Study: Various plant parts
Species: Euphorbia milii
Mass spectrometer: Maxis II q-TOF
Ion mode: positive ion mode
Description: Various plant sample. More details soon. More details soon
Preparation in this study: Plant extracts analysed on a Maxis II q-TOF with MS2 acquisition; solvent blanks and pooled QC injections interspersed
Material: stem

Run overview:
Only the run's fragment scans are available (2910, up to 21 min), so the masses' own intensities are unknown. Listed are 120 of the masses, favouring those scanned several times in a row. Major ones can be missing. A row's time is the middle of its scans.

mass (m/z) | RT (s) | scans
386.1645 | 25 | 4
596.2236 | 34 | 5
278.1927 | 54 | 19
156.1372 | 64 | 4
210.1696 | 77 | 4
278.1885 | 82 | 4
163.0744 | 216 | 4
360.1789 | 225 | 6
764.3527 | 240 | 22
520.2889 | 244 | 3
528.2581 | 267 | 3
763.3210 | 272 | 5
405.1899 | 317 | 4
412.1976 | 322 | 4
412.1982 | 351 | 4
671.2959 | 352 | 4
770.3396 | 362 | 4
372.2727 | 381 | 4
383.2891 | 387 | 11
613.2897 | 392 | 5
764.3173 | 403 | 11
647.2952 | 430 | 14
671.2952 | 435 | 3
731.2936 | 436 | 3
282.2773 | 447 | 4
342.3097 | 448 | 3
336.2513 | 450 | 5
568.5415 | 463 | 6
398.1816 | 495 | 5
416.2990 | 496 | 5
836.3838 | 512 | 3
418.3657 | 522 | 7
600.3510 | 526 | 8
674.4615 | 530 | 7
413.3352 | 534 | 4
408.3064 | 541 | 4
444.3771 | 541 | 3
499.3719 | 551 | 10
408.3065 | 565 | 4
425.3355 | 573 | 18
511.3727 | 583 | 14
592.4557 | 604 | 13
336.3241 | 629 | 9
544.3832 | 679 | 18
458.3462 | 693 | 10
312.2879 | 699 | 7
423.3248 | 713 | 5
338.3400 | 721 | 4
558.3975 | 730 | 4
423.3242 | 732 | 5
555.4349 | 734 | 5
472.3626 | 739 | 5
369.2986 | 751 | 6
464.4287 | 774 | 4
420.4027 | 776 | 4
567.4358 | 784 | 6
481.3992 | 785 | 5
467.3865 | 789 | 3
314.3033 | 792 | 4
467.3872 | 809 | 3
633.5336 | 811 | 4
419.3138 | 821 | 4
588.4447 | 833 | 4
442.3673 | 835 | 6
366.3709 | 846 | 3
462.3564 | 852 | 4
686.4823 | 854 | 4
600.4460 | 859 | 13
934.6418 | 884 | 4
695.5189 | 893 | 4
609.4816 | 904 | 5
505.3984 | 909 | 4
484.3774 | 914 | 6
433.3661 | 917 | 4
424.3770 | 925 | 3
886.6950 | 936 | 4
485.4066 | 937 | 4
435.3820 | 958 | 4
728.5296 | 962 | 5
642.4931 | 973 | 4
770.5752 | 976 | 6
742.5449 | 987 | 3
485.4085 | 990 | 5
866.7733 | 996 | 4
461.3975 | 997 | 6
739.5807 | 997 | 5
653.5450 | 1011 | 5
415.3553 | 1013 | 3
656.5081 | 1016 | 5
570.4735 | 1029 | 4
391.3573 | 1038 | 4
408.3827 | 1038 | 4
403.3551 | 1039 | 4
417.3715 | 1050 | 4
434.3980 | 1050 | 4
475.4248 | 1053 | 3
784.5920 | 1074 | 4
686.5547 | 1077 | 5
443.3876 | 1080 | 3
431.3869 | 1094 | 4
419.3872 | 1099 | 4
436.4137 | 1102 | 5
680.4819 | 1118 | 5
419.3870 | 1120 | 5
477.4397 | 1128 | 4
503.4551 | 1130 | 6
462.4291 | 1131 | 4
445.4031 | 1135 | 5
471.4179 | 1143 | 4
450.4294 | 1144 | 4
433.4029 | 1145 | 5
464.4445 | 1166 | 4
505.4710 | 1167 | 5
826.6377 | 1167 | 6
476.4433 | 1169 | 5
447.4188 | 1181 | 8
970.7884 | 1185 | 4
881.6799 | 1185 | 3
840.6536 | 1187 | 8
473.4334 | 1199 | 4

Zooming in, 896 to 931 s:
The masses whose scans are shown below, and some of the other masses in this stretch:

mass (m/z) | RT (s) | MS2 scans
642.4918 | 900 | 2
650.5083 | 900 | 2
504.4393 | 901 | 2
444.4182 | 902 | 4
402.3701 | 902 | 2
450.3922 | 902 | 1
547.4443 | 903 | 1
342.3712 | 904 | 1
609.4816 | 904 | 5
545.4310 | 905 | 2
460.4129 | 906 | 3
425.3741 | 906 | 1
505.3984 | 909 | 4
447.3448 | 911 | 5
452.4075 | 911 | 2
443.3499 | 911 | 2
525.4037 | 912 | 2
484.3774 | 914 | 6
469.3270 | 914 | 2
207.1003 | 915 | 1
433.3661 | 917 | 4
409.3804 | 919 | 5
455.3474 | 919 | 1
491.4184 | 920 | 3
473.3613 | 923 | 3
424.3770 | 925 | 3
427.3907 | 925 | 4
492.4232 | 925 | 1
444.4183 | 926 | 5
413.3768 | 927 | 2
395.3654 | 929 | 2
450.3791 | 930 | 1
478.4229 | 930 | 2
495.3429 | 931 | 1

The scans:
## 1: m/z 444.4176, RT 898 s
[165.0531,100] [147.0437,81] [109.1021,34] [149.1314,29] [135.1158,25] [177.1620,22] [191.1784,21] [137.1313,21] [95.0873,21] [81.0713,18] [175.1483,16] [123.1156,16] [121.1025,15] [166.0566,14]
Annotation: Ion C30H54NO+, likely [M+NH4]+ of C30H50O; structure open. This scan alone may not settle the call.
Structure candidates, most likely first:
  2,3-Oxidosqualene, CC(C)=CCCC(C)=CCCC(C)=CCCC=C(C)CCC=C(C)CCC1OC1(C)C as [M+NH4]+: 0.16
  C=CC(C)(O)CCC=C(C)CCC=C(C)CCC=C(C)CCC=C(C)CCC=C(C)C as [M+NH4]+: 0.03
  12-hydroxysqualene, CC(C)=CCCC(C)=CCCC(C)=CCC(O)C=C(C)CCC=C(C)CCC=C(C)C as [M+NH4]+: 0.03
  CC(C)=CCCC(C)(O)C1CCC2(C)C1CCC1C3(C)CCC(N)C(C)(C)C3CCC12C as [M+H]+: 0.03
  not listed: 0.75

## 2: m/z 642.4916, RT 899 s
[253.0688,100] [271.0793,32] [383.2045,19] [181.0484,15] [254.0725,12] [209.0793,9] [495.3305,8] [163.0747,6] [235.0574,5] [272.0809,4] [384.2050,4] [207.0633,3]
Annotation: Ion C36H68NO8+, likely [M+NH4]+ of C36H64O8; structure open.

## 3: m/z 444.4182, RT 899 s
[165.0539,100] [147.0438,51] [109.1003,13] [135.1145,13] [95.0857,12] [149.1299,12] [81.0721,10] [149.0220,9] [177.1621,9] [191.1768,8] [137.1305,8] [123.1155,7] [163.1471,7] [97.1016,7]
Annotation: Composition C30H54NO+; not identified further. This scan alone may not settle the call. Some main peaks are unassigned, so the spectrum may be mixed.

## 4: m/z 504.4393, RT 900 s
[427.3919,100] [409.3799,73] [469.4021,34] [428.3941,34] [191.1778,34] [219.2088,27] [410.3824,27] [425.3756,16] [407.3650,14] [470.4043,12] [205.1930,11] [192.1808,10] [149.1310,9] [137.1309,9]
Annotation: Ion C32H58NO3+, likely [M+NH4]+ of C32H54O3; structure open.

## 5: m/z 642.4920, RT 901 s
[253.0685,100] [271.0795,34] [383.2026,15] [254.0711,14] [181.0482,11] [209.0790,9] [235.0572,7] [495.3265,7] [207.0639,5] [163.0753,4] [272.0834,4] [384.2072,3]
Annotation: Ion C36H68NO8+, likely [M+NH4]+ of C36H64O8; structure open.

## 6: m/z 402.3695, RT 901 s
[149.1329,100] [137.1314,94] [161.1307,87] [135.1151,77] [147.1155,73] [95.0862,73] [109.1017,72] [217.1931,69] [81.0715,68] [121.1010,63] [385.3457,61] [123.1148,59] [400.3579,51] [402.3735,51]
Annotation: Tentative composition C27H48NO+.

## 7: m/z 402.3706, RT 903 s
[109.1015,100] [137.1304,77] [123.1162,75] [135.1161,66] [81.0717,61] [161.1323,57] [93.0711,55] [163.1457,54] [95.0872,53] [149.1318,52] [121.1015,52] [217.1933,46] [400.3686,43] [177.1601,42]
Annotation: Tentative composition C27H48NO+.

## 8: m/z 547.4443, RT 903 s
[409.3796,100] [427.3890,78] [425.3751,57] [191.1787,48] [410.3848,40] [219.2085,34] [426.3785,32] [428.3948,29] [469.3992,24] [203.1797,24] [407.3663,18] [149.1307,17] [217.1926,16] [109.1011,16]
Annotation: Tentative formulas, best first: C33H59N2O4+, score 0.14. Neutral losses: C6H6 to 469.3992.

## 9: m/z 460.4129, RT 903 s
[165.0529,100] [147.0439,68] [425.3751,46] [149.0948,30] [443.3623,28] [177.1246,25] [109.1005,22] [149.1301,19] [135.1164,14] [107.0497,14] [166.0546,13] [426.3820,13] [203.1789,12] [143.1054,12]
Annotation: Ion C30H54NO2+, likely [M+NH4]+ of C30H50O2; structure open. This scan alone may not settle the call.

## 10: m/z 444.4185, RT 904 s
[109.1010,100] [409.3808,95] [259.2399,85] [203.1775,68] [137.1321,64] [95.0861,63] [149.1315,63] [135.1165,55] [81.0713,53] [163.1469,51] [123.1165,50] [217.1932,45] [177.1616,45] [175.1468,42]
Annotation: Ion C30H54NO+, likely [M+NH4]+ of C30H50O; structure open.
Structure candidates, most likely first:
  2,3-Oxidosqualene, CC(C)=CCCC(C)=CCCC(C)=CCCC=C(C)CCC=C(C)CCC1OC1(C)C as [M+NH4]+: 0.18
  C=CC(C)(O)CCC=C(C)CCC=C(C)CCC=C(C)CCC=C(C)CCC=C(C)C as [M+NH4]+: 0.04
  12-hydroxysqualene, CC(C)=CCCC(C)=CCCC(C)=CCC(O)C=C(C)CCC=C(C)CCC=C(C)C as [M+NH4]+: 0.03
  CC(C)=CCCC(C)(O)C1CCC2(C)C1CCC1C3(C)CCC(N)C(C)(C)C3CCC12C as [M+H]+: 0.03
  not listed: 0.72

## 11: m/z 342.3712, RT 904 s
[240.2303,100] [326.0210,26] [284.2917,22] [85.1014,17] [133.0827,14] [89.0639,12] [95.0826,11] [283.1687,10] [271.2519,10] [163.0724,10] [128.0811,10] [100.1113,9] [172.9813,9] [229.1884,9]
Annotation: Small ions: 100.1113 C6H14N+, 85.1014 C6H13+.

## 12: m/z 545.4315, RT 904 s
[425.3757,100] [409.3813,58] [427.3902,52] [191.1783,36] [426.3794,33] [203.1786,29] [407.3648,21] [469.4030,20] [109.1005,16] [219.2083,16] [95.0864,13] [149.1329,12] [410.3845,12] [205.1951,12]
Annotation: Tentative formulas, best first: C33H57N2O4+, score 0.25. Small ions: 149.1329 C11H17+, 95.0864 C7H11+.

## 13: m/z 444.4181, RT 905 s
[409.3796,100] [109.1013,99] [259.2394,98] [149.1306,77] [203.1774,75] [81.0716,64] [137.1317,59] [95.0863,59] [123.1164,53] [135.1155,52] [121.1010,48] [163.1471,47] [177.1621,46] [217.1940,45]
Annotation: Composition C30H54NO+; not identified further.

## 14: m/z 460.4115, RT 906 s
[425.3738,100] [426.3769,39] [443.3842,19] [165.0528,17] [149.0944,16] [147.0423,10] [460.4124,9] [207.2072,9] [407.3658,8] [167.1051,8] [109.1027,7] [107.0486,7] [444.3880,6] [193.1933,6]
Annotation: Composition C30H54NO2+; not identified further.

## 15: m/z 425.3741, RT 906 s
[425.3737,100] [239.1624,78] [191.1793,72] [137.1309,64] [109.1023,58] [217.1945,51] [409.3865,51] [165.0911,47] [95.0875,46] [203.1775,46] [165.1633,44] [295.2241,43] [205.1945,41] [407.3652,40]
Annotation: Tentative composition C30H49O+.

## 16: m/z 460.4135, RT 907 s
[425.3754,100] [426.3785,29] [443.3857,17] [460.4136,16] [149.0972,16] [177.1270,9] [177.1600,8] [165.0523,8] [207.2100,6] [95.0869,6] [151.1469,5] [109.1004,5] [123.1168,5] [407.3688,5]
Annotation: Ion C30H54NO2+, likely [M+NH4]+ of C30H50O2; structure open.

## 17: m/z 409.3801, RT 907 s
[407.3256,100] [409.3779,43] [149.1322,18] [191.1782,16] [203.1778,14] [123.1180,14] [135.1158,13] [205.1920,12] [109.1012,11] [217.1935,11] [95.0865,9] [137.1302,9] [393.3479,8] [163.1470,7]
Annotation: Composition C30H49+; not identified further. This scan alone may not settle the call.

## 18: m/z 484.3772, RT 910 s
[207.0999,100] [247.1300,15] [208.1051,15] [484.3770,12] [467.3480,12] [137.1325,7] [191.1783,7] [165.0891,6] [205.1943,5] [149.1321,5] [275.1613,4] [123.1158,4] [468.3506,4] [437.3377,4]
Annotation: Tentatively CC(=O)Oc1c(C)c(C)c2c(c1C)CCC(C)(CCC=C(C)CCC=C(C)CCC=C(C)C)O2 or a related isomer (C31H46O3, [M+NH4]+). Likely class: Prenol lipids.
Structure candidates for C31H46O3 [M+NH4]+, most likely first:
  CC(=O)Oc1c(C)c(C)c2c(c1C)CCC(C)(CCC=C(C)CCC=C(C)CCC=C(C)C)O2: 0.37
  CC(=O)Oc1c(C)c(C)c(O)c(CC=C(C)CCC=C(C)CCC=C(C)CCC=C(C)C)c1C: 0.05
  CC(C)=CCCC(C)=CCCC(C)=CCCC1(C)CCc2cc(OC(=O)C(C)C)cc(C)c2O1: 0.03
  not listed: 0.55

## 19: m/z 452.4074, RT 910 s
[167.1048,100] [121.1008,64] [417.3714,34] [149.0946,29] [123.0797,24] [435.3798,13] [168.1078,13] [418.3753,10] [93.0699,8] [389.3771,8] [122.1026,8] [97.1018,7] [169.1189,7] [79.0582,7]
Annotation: Tentative formulas, best first: C28H54NO3+, score 0.86. Neutral losses: NH3 to 435.3798, H2O + NH3 to 417.3714. Small ions: 97.1018 C7H13+.

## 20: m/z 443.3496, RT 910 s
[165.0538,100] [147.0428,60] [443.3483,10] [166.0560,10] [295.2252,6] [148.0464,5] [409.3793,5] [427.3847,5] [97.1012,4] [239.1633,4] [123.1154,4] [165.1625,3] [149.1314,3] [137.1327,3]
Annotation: Tentative composition C29H47O3+.

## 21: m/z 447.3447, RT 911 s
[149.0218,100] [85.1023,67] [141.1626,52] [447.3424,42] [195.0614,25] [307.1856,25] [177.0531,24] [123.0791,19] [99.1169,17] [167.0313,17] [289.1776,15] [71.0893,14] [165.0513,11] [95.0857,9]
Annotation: Ion C28H47O4+, likely [M+H]+ of C28H46O4; structure open. Likely class: Benzene and substituted derivatives.
Structure candidates for C28H46O4 [M+H]+, most likely first:
  CC(CCC(=O)OCC=CCO)C1CCC2C3CCC4CC(O)CCC4(C)C3CCC12C: 0.09
  CC(CC(=O)OCC(C)(C)C)C1CCC2C3C(O)CC4CC(=O)CCC4(C)C3CCC12C: 0.04
  Didecyl phthalate, CCCCCCCCCCOC(=O)c1ccccc1C(=O)OCCCCCCCCCC: 0.04
  not listed: 0.83

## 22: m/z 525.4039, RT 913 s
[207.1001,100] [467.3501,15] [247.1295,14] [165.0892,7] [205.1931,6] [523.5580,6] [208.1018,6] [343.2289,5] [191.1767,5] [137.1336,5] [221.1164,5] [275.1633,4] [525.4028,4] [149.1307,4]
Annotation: Composition C33H53N2O3+; not identified further. This ion alone may not settle the call.

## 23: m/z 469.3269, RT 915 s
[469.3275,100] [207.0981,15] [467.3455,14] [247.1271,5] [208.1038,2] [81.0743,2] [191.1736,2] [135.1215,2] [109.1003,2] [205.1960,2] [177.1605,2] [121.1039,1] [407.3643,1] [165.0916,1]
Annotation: Elutes with scan 21, and together they fit one molecule, C28H46O4, as [M+H]+ there and [M+Na]+ here. Going by this scan only: Unassigned.

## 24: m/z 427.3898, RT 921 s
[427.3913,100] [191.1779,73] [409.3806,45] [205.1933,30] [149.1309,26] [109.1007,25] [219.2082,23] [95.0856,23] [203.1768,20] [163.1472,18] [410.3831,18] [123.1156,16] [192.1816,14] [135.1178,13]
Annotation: Composition C30H51O+; not identified further. Likely class: Prenol lipids.

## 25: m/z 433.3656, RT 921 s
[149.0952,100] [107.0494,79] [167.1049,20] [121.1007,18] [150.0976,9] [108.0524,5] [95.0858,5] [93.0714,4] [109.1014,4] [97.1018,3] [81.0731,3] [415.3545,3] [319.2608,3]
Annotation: Tentative composition C28H49O3+.

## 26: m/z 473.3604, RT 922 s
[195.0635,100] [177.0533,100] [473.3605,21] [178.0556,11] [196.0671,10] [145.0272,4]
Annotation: Tentative composition C30H49O4+.

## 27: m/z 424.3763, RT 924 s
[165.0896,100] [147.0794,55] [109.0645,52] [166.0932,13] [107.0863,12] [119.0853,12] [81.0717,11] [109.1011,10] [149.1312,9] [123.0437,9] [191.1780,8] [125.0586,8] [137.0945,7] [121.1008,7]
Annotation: Tentative formulas, best first: C26H50NO3+, score 0.79. Small ions: 107.0863 C8H11+.

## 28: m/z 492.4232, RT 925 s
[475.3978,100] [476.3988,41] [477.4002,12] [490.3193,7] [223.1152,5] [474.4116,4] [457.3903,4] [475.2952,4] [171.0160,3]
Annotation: Tentative formulas, best first: C27H58NO6+, score 0.79; C31H58NOS+, score 0.18. Neutral losses: NH3 to 475.3978.

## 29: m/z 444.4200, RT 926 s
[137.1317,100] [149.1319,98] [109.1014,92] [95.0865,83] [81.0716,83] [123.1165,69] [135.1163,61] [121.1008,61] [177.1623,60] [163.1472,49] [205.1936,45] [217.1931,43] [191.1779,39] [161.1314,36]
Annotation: Composition C30H54NO+; not identified further.

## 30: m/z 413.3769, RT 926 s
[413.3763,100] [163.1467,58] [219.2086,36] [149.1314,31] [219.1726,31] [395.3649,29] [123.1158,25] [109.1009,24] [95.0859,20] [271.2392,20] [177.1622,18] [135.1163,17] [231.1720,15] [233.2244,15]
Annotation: Composition C29H49O+; not identified further.

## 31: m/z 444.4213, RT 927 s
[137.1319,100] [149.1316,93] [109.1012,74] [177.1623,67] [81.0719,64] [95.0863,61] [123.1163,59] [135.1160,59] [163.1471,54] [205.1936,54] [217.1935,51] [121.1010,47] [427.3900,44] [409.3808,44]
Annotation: Composition C30H54NO+; not identified further.

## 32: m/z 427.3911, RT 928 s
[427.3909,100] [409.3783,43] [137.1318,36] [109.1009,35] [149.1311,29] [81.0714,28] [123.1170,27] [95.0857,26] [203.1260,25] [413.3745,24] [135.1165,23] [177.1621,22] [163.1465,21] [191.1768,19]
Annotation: Composition C30H51O+; not identified further. Likely class: Prenol lipids.

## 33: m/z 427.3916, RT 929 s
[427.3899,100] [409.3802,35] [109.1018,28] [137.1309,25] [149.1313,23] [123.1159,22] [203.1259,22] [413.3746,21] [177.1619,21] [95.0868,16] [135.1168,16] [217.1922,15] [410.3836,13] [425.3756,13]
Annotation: Composition C30H51O+; not identified further. Likely class: Prenol lipids.

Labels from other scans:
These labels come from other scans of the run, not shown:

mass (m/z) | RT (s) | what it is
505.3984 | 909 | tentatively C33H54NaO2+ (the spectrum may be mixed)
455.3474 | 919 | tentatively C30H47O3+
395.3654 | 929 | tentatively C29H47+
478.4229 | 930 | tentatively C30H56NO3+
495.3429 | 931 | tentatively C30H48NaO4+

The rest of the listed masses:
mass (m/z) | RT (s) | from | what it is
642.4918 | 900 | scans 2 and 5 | probably C36H64O8 [M+NH4]+
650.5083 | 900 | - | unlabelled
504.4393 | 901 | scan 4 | probably C32H54O3 [M+NH4]+
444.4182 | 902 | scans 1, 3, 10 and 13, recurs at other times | probably C30H50O [M+NH4]+ (perhaps background, or a peak's tail)
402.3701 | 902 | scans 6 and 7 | tentatively C27H48NO+
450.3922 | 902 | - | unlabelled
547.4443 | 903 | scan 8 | unlabelled
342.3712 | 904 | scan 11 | unlabelled
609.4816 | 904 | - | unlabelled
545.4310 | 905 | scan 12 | unlabelled
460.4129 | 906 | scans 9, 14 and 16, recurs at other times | probably C30H50O2 [M+NH4]+ (perhaps background, or a peak's tail)
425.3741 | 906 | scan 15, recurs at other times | tentatively C30H49O+ (perhaps background, or a peak's tail)
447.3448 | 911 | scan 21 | probably C28H46O4 [M+H]+
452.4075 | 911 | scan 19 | unlabelled
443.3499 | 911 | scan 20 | tentatively C29H47O3+
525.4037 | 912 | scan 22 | probably C33H53N2O3+
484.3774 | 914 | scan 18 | tentatively CC(=O)Oc1c(C)c(C)c2c(c1C)CCC(C)(CCC=C(C)CCC=C(C)CCC=C(C)C)O2 or an isomer, C31H46O3 [M+NH4]+
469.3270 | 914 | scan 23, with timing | probably [M+Na]+ of the molecule that gives 447.3448 (C28H46O4)
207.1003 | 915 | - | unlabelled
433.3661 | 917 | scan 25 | tentatively C28H49O3+
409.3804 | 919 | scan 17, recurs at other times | probably C30H49+ (perhaps background, or a peak's tail)
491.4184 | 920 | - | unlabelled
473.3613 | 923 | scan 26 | tentatively C30H49O4+
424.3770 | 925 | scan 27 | unlabelled
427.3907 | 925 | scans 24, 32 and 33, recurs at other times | C30H51O+ (perhaps background, or a peak's tail)
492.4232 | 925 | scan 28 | unlabelled
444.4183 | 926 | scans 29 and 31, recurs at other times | C30H54NO+ (perhaps background, or a peak's tail)
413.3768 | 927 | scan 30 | C29H49O+
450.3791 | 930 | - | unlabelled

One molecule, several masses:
- At 911 s, 2 masses probably come from one molecule, C28H46O4: 447.3448 [M+H]+ and 469.3270 [M+Na]+.